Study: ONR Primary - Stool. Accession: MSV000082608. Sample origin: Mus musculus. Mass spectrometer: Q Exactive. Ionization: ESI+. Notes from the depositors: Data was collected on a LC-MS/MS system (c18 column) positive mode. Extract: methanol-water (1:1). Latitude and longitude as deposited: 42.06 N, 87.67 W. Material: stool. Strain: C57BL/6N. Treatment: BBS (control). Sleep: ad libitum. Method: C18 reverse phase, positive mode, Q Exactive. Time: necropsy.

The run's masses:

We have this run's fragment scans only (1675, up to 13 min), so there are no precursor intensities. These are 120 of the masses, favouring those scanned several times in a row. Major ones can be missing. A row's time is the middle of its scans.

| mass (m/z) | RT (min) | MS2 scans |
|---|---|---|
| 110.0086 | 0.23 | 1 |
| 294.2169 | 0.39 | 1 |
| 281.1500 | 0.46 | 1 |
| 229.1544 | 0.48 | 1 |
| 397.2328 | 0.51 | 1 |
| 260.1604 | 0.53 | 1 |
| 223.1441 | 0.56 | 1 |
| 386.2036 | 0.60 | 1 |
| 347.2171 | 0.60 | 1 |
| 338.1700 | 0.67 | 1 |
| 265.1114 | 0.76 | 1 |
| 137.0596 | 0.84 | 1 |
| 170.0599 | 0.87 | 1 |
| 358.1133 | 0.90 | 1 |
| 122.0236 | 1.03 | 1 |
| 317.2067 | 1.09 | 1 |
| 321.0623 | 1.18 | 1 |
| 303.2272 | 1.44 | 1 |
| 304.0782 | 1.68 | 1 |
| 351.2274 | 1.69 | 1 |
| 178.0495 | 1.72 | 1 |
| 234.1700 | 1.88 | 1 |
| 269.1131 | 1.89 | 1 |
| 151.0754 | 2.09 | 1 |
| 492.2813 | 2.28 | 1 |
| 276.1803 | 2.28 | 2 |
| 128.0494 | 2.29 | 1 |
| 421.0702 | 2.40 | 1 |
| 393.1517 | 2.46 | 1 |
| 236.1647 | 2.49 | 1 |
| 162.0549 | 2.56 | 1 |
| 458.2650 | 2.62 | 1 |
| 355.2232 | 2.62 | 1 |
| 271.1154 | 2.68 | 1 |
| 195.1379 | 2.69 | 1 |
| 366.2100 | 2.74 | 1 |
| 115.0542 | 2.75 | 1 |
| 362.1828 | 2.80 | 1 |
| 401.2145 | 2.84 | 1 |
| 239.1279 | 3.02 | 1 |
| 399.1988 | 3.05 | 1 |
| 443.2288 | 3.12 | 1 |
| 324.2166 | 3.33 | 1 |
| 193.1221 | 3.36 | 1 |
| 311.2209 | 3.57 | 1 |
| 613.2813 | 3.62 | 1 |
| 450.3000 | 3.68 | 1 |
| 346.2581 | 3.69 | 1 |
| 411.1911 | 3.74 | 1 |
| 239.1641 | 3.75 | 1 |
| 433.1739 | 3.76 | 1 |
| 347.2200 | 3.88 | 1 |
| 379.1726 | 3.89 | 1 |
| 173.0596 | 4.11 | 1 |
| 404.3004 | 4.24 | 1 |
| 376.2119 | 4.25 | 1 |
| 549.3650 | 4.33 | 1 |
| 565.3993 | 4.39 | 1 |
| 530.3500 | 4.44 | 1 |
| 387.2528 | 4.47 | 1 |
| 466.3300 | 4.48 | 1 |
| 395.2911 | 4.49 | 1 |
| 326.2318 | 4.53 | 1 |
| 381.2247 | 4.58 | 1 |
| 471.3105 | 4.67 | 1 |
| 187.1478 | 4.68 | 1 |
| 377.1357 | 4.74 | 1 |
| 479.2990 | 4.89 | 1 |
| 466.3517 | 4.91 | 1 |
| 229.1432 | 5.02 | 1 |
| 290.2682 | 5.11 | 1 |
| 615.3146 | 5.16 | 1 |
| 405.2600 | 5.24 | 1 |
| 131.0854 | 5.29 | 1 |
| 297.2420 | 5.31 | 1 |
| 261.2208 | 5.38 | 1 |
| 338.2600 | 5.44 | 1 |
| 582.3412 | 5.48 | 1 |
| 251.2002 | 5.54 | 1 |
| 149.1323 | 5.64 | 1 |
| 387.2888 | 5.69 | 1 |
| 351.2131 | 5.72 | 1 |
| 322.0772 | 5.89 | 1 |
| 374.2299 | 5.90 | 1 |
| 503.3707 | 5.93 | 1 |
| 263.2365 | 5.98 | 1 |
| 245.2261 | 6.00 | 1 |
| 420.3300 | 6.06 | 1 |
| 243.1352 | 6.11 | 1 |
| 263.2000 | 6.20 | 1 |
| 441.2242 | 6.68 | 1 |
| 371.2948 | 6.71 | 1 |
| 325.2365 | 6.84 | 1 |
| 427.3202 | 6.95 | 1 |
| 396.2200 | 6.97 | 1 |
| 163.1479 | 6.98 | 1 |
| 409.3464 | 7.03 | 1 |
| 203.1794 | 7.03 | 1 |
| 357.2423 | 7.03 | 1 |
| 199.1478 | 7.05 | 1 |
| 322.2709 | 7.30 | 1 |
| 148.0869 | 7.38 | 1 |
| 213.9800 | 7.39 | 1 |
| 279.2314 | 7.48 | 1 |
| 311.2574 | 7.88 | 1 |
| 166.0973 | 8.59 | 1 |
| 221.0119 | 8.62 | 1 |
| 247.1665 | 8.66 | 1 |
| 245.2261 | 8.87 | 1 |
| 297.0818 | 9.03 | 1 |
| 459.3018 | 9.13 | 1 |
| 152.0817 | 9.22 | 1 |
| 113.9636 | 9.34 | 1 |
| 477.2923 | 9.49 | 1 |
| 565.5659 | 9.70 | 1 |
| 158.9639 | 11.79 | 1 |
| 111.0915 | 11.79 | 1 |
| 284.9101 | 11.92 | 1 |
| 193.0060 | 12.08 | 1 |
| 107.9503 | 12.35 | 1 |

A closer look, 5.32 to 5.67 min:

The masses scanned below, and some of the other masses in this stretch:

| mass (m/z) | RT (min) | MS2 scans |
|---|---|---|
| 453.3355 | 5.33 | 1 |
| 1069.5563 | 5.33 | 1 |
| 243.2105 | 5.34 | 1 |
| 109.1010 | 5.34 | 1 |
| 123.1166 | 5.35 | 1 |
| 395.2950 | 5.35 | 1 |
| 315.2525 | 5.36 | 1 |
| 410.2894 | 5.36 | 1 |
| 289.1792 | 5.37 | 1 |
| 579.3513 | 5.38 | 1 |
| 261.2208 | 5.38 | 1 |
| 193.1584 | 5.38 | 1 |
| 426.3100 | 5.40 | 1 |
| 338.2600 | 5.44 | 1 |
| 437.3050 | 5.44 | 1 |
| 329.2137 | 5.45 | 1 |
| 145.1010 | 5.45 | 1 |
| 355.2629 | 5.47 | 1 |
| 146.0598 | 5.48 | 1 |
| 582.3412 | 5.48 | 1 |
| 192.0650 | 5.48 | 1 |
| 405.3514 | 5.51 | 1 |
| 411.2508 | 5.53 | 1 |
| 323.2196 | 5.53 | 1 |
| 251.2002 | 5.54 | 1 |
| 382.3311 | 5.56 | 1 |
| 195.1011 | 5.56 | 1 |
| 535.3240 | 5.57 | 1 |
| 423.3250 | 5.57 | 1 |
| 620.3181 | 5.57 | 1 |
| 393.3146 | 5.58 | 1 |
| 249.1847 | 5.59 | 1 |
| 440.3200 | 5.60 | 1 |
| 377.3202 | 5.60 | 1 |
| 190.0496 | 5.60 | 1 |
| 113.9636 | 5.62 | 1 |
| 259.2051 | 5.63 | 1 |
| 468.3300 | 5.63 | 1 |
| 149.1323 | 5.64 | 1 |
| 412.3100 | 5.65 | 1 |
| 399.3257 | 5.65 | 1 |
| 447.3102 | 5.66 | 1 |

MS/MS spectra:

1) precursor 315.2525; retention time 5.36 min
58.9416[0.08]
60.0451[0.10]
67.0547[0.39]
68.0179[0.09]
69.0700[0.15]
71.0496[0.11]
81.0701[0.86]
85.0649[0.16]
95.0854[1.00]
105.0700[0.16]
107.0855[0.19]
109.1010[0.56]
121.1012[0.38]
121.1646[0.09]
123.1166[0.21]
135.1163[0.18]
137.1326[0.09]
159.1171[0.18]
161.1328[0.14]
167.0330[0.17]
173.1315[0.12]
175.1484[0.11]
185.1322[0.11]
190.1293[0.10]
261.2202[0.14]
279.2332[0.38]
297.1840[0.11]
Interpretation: Composition C18H35O4+; not identified further.
Assigned peaks: 67.0547: C5H7+; 69.0700: C5H9+; 71.0496: C4H7O+; 81.0701: C6H9+; 85.0649: C5H9O+; 95.0854: C7H11+; 105.0700: C8H9+; 107.0855: C8H11+; 109.1010: C8H13+; 121.1012: C9H13+; 123.1166: C9H15+ (C9H20O4 lost); 135.1163: C10H15+; 137.1326: C10H17+ (C8H18O4 lost); 159.1171: C12H15+; 161.1328: C12H17+; 173.1315: C13H17+; 261.2202: C18H29O+ (3 H2O lost)

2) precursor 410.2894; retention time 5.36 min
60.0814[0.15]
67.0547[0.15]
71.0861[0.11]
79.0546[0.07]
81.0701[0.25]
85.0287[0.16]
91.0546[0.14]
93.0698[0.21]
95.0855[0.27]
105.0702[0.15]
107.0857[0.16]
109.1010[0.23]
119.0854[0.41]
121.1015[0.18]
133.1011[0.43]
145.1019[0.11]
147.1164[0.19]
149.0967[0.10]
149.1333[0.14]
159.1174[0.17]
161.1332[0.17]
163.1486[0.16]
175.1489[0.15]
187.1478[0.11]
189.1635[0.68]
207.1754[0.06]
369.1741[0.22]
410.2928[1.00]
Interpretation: Ranked ion formulas (unconfirmed): C23H40NO5+, score 0.76. Assuming C23H40NO5+: fragment formulas: 189.1635 C14H21+, 187.1478 C14H19+, 175.1489 C13H19+, 163.1486 C12H19+, 161.1332 C12H17+, 159.1174 C12H15+, 149.1333 C11H17+, 149.0967 C10H13O+, 147.1164 C11H15+, 145.1019 C11H13+, 133.1011 C10H13+, 121.1015 C9H13+, 119.0854 C9H11+, 109.1010 C8H13+, 107.0857 C8H11+, 105.0702 C8H9+, 95.0855 C7H11+, 93.0698 C7H9+, 91.0546 C7H7+, 85.0287 C4H5O2+, 81.0701 C6H9+, 79.0546 C6H7+, 71.0861 C5H11+, 67.0547 C5H7+, 60.0814 C3H10N+. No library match.

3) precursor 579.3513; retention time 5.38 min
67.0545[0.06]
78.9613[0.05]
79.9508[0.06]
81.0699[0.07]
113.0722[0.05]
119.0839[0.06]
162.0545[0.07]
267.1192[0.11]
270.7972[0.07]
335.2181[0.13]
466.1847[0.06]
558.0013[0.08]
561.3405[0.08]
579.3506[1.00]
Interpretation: Ion formula probably C32H51O9+. A better scan would help confirm this.

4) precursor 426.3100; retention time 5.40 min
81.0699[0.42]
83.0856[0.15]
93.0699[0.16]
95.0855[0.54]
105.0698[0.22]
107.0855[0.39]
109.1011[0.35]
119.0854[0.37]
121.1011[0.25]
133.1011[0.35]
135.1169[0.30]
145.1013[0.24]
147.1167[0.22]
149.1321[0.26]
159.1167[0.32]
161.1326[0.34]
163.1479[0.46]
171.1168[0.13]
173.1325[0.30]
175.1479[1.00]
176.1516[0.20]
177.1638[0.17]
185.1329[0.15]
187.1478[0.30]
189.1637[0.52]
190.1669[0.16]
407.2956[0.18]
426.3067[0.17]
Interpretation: Formula only (level 4): C26H39N3O2, [M+H]+.
Assigned peaks: 81.0699: C6H9+; 83.0856: C6H11+; 93.0699: C7H9+; 95.0855: C7H11+; 105.0698: C8H9+; 107.0855: C8H11+; 109.1011: C8H13+; 119.0854: C9H11+; 121.1011: C9H13+; 133.1011: C10H13+; 135.1169: C10H15+; 145.1013: C11H13+; 147.1167: C11H15+; 149.1321: C11H17+; 159.1167: C12H15+; 161.1326: C12H17+; 163.1479: C12H19+; 171.1168: C13H15+; 173.1325: C13H17+; 175.1479: C13H19+; 177.1638: C13H21+; 185.1329: C14H17+; 187.1478: C14H19+; 189.1637: C14H21+; 426.3067: C26H40N3O2+ (precursor)

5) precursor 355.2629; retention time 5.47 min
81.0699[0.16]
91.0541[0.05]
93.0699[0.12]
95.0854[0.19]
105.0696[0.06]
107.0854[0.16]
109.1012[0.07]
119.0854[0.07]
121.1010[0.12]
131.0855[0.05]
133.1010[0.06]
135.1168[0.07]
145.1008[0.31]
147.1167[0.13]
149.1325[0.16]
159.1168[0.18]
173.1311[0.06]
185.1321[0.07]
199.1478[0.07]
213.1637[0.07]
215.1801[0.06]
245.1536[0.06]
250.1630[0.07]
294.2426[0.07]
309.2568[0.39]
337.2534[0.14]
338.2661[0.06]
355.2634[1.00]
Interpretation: Tentatively 12-Ketolithocholic acid, CC(CCC(=O)O)C1CCC2C3CCC4CC(O)CCC4(C)C3CC(=O)C12C (C24H38O4, [M+H-2H2O]+). Class: Steroids and steroid derivatives.
Candidates for C24H38O4 [M+H-2H2O]+, with the chance of each: 12-Ketolithocholic acid, CC(CCC(=O)O)C1CCC2C3CCC4CC(O)CCC4(C)C3CC(=O)C12C (59%); something else (41%)
Assigned peaks: 81.0699: C6H9+; 91.0541: C7H7+; 93.0699: C7H9+; 95.0854: C7H11+; 105.0696: C8H9+; 107.0854: C8H11+; 109.1012: C8H13+; 119.0854: C9H11+; 121.1010: C9H13+; 131.0855: C10H11+; 133.1010: C10H13+; 135.1168: C10H15+; 145.1008: C11H13+; 147.1167: C11H15+; 149.1325: C11H17+; 159.1168: C12H15+ (C12H20O2 lost); 185.1321: C14H17+ (C10H18O2 lost); 199.1478: C15H19+ (C9H16O2 lost); 213.1637: C16H21+ (C8H14O2 lost); 215.1801: C16H23+ (C8H12O2 lost); 245.1536: C16H21O2+ (C8H14 lost); 309.2568: C23H33+ (CH2O2 lost); 337.2534: C24H33O+ (H2O lost); 355.2634: C24H35O2+ (precursor)

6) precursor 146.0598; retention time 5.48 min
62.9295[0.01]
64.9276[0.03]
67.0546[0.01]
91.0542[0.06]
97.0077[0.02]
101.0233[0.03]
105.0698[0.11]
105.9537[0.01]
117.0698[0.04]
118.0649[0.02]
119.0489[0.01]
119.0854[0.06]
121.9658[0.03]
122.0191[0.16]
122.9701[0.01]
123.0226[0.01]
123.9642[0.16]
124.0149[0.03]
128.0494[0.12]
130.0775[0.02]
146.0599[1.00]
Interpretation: Composition C9H8NO+; not identified further.

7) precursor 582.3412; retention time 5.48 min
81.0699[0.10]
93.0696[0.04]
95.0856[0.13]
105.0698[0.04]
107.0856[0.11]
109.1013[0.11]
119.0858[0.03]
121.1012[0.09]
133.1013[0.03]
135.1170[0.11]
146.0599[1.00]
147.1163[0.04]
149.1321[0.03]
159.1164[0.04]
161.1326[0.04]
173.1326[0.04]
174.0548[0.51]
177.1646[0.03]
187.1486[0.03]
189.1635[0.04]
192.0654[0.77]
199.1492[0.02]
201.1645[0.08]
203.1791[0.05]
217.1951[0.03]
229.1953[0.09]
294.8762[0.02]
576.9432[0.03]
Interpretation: Composition C34H48NO7+; not identified further. Class: Steroids and steroid derivatives. A better scan would help confirm this.
Assigned peaks: 81.0699: C6H9+; 95.0856: C7H11+; 107.0856: C8H11+; 109.1013: C8H13+; 121.1012: C9H13+; 135.1170: C10H15+; 146.0599: C9H8NO+; 161.1326: C12H17+; 173.1326: C13H17+; 174.0548: C10H8NO2+; 189.1635: C14H21+; 192.0654: C10H10NO3+; 201.1645: C15H21+; 203.1791: C15H23+; 229.1953: C17H25+

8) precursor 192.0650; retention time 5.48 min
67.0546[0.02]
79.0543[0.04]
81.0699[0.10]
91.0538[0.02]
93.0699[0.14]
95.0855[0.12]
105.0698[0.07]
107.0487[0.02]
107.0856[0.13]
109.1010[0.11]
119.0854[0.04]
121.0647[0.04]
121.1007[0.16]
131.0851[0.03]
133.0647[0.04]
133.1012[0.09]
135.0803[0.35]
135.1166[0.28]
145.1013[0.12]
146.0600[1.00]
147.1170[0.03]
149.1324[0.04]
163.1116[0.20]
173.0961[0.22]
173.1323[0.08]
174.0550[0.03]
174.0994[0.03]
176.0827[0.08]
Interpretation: Likely formula C10H9NO3 ([M+H]+, ion C10H10NO3+).

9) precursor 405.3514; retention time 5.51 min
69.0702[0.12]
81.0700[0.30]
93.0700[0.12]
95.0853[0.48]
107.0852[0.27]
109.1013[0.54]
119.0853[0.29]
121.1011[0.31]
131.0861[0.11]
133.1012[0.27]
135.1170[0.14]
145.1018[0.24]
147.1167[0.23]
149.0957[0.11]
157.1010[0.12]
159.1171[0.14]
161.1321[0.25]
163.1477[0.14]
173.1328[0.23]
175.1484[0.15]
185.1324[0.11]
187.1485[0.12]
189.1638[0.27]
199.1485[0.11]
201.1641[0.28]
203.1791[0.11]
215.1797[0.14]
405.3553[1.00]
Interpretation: Ranked ion formulas (unconfirmed): C30H45+, score 0.88. Assuming C30H45+: assigned product ions: 215.1797 C16H23+, 203.1791 C15H23+, 201.1641 C15H21+, 199.1485 C15H19+, 189.1638 C14H21+, 187.1485 C14H19+, 185.1324 C14H17+, 175.1484 C13H19+, 173.1328 C13H17+, 163.1477 C12H19+, 161.1321 C12H17+, 159.1171 C12H15+, 157.1010 C12H13+, 147.1167 C11H15+, 145.1018 C11H13+, 135.1170 C10H15+, 133.1012 C10H13+, 131.0861 C10H11+, 121.1011 C9H13+, 119.0853 C9H11+, 109.1013 C8H13+, 107.0852 C8H11+, 95.0853 C7H11+, 93.0700 C7H9+, 81.0700 C6H9+, 69.0702 C5H9+. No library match.

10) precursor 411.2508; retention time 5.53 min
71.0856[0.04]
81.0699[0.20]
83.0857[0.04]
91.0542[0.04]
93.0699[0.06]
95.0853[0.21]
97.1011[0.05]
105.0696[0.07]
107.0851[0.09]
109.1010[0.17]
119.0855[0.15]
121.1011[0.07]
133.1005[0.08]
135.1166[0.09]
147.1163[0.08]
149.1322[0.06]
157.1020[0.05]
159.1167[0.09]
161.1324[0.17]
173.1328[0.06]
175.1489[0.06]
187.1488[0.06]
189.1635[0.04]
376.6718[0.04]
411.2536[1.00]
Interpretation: Fragments with one fitting formula: 173.1328 C13H17+, 161.1324 C12H17+, 159.1167 C12H15+, 149.1322 C11H17+, 147.1163 C11H15+, 135.1166 C10H15+, 133.1005 C10H13+, 121.1011 C9H13+, 119.0855 C9H11+, 109.1010 C8H13+, 107.0851 C8H11+, 105.0696 C8H9+, 97.1011 C7H13+, 95.0853 C7H11+, 93.0699 C7H9+, 91.0542 C7H7+, 83.0857 C6H11+, 81.0699 C6H9+, 71.0856 C5H11+. Commonly read as 91.0542 (benzyl or tropylium), though other structures fit. Ranked ion formulas (unconfirmed): C19H40O7P+, score 0.36; C26H35O4+, score 0.31. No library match.

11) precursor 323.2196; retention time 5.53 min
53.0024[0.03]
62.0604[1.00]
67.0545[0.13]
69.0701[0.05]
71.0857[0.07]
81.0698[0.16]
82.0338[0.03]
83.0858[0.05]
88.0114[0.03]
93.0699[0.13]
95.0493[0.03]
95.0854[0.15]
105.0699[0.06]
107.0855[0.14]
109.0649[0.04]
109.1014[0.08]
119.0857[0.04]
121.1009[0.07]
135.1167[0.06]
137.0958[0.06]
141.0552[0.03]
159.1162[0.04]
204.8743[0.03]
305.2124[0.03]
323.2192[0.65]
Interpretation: Fragments with one fitting formula: 135.1167 C10H15+, 121.1009 C9H13+, 109.1014 C8H13+, 107.0855 C8H11+, 105.0699 C8H9+, 95.0854 C7H11+, 93.0699 C7H9+, 81.0698 C6H9+, 71.0857 C5H11+, 67.0545 C5H7+, 62.0604 C2H8NO+. No confident formula. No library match.

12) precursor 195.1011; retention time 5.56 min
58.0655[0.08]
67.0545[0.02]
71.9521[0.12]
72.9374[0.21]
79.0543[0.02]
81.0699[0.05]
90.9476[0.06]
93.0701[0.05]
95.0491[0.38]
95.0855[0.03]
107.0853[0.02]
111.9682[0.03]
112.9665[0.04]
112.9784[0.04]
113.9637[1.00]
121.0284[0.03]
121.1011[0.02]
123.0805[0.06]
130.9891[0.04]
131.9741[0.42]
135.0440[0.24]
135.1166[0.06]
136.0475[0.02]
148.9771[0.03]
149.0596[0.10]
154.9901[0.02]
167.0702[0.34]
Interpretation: Likely formula C11H14O3 ([M+H]+, ion C11H15O3+). Some main peaks are unassigned, so the spectrum may be mixed.

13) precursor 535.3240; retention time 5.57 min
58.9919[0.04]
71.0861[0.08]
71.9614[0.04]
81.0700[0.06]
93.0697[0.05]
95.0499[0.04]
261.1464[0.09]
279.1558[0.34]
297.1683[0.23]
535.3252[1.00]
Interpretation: Ion formula probably C28H48NaO8+. A better scan would help confirm this.
Assigned peaks: 71.0861: C5H11+; 81.0700: C6H9+; 93.0697: C7H9+; 95.0499: C6H7O+; 261.1464: C14H22NaO3+; 279.1558: C14H24NaO4+; 535.3252: C28H48NaO8+ (precursor)

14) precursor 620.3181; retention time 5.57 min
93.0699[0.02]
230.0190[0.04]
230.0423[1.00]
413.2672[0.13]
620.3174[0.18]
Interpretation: Ion formula probably C29H51NO11P+. Another ion of the same compound would help confirm this.
Assigned peaks: 230.0423: C5H13NO7P+; 620.3174: C29H51NO11P+ (precursor)

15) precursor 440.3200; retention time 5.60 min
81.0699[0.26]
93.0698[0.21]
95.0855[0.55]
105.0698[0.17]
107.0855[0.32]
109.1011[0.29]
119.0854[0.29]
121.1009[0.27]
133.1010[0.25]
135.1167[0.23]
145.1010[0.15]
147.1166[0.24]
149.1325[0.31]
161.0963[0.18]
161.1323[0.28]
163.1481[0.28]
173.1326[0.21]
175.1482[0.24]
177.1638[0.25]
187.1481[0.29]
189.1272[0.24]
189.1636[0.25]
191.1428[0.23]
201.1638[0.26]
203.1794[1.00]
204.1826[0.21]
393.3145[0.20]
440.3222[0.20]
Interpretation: Fragments with one fitting formula: 173.1326 C13H17+, 163.1481 C12H19+, 161.1323 C12H17+, 149.1325 C11H17+, 147.1166 C11H15+, 145.1010 C11H13+, 135.1167 C10H15+, 133.1010 C10H13+, 121.1009 C9H13+, 119.0854 C9H11+, 109.1011 C8H13+, 107.0855 C8H11+, 105.0698 C8H9+, 95.0855 C7H11+, 93.0698 C7H9+, 81.0699 C6H9+. Ranked ion formulas (unconfirmed): C25H46NO3S+, score 0.42; C21H46NO8+, score 0.30. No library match.

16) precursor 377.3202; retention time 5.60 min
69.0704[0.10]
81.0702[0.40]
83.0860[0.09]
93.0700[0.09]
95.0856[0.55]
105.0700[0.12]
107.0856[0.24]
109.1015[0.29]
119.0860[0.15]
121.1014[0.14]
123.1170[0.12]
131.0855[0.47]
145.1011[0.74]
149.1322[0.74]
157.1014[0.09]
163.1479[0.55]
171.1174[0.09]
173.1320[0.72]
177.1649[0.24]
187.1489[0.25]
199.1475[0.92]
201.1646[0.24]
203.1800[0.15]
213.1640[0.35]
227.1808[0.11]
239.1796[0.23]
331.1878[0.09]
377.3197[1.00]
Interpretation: Ion formula probably C28H41+.
Assigned peaks: 69.0704: C5H9+; 81.0702: C6H9+; 83.0860: C6H11+; 93.0700: C7H9+; 95.0856: C7H11+; 105.0700: C8H9+; 107.0856: C8H11+; 109.1015: C8H13+; 119.0860: C9H11+; 121.1014: C9H13+; 123.1170: C9H15+; 131.0855: C10H11+; 145.1011: C11H13+; 149.1322: C11H17+; 157.1014: C12H13+; 163.1479: C12H19+; 171.1174: C13H15+; 173.1320: C13H17+; 187.1489: C14H19+ (C14H22 lost); 199.1475: C15H19+ (C13H22 lost); 201.1646: C15H21+ (C13H20 lost); 203.1800: C15H23+ (C13H18 lost); 213.1640: C16H21+ (C12H20 lost); 239.1796: C18H23+ (C10H18 lost); 377.3197: C28H41+ (precursor)

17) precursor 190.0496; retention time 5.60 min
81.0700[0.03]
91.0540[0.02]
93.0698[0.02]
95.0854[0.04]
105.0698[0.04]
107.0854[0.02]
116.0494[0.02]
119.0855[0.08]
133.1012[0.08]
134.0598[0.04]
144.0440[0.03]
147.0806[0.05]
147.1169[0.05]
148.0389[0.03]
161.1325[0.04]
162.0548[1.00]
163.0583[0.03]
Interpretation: Tentatively Kynurenic acid, O=C(O)c1cc(=O)c2ccccc2[nH]1 (C10H7NO3, [M+H]+).
Candidates for C10H7NO3 [M+H]+, with the chance of each: Kynurenic acid, O=C(O)c1cc(=O)c2ccccc2[nH]1 (56%); something else (44%)
Assigned peaks: 134.0598: C8H8NO+ (C2O2 lost); 162.0548: C9H8NO2+ (CO lost)

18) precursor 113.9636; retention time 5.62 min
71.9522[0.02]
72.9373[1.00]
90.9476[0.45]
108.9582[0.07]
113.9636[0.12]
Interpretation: Reads as iron adduct ion (FeC2H4NO+).

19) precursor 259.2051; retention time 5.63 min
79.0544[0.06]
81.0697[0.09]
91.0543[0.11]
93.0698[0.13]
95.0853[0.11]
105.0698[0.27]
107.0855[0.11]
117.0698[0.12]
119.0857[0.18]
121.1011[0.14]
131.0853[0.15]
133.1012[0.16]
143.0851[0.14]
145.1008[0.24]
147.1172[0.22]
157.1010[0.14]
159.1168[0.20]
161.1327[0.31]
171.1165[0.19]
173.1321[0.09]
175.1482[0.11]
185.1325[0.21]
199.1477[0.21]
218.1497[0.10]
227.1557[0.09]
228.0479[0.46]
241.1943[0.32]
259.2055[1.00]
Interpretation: Composition C18H27O+; not identified further.
Assigned peaks: 79.0544: C6H7+ (C12H20O lost); 81.0697: C6H9+ (C12H18O lost); 91.0543: C7H7+ (C11H20O lost); 93.0698: C7H9+ (C11H18O lost); 95.0853: C7H11+ (C11H16O lost); 105.0698: C8H9+ (C10H18O lost); 107.0855: C8H11+ (C10H16O lost); 117.0698: C9H9+ (C9H18O lost); 119.0857: C9H11+ (C9H16O lost); 121.1011: C9H13+ (C9H14O lost); 131.0853: C10H11+ (C8H16O lost); 133.1012: C10H13+ (C8H14O lost); 143.0851: C11H11+ (C7H16O lost); 145.1008: C11H13+ (C7H14O lost); 147.1172: C11H15+ (C7H12O lost); 157.1010: C12H13+ (C6H14O lost); 159.1168: C12H15+ (C6H12O lost); 161.1327: C12H17+ (C6H10O lost); 171.1165: C13H15+ (C5H12O lost); 173.1321: C13H17+ (C5H10O lost); 175.1482: C13H19+ (C5H8O lost); 185.1325: C14H17+ (C4H10O lost); 199.1477: C15H19+ (C3H8O lost); 241.1943: C18H25+ (H2O lost); 259.2055: C18H27O+ (precursor)

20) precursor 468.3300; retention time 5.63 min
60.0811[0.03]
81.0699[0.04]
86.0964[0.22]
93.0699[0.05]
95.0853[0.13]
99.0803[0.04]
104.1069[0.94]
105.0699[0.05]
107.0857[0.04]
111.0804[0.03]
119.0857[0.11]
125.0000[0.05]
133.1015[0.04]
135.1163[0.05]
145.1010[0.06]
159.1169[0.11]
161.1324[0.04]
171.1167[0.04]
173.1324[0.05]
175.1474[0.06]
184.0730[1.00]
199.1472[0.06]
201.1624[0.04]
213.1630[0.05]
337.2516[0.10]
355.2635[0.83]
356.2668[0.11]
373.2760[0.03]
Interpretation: Fragments with one fitting formula: 173.1324 C13H17+, 159.1169 C12H15+, 145.1010 C11H13+, 135.1163 C10H15+, 119.0857 C9H11+, 104.1069 C5H14NO+, 95.0853 C7H11+, 86.0964 C5H12N+. Commonly read as 104.1069 (choline), though other structures fit. No confident formula. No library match.

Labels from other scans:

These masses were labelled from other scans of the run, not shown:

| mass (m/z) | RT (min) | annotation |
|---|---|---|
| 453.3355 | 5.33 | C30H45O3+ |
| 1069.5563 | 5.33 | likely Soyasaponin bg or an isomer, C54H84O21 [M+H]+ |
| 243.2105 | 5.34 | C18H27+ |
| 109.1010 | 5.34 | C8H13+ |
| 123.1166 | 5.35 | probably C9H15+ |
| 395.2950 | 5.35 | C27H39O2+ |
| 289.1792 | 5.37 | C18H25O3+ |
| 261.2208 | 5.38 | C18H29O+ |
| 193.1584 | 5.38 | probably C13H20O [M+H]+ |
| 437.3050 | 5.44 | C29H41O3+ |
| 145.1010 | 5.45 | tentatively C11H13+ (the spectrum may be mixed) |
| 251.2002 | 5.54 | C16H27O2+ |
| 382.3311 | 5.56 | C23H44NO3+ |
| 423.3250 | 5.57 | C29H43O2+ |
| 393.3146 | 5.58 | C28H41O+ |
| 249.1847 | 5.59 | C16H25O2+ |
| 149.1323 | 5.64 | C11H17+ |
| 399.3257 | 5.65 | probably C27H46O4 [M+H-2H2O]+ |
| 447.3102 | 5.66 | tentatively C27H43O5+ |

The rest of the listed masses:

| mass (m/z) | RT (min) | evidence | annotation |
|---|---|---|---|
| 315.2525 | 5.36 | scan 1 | C18H35O4+ |
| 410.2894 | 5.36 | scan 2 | unlabelled |
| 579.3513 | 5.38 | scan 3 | tentatively C32H51O9+ |
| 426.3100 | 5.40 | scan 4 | probably C26H39N3O2 [M+H]+ |
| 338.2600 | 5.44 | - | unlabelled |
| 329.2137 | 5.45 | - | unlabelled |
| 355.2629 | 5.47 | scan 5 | tentatively 12-Ketolithocholic acid, C24H38O4 [M+H-2H2O]+ |
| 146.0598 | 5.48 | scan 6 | probably C9H8NO+ |
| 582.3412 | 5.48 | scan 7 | probably C34H48NO7+ |
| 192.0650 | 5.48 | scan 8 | probably C10H9NO3 [M+H]+ |
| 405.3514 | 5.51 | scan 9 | unlabelled |
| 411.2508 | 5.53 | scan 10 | unlabelled |
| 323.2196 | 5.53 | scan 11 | unlabelled |
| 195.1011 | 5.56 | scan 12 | probably C11H14O3 [M+H]+ (the spectrum may be mixed) |
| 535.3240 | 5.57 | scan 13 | tentatively C28H48NaO8+ |
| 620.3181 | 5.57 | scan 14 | tentatively C29H51NO11P+ |
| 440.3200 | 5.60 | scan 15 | unlabelled |
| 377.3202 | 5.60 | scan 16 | tentatively C28H41+ |
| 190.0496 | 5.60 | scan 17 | tentatively Kynurenic acid, C10H7NO3 [M+H]+ |
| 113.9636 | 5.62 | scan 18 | probably an iron adduct ion |
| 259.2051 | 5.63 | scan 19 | C18H27O+ |
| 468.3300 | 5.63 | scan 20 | unlabelled |
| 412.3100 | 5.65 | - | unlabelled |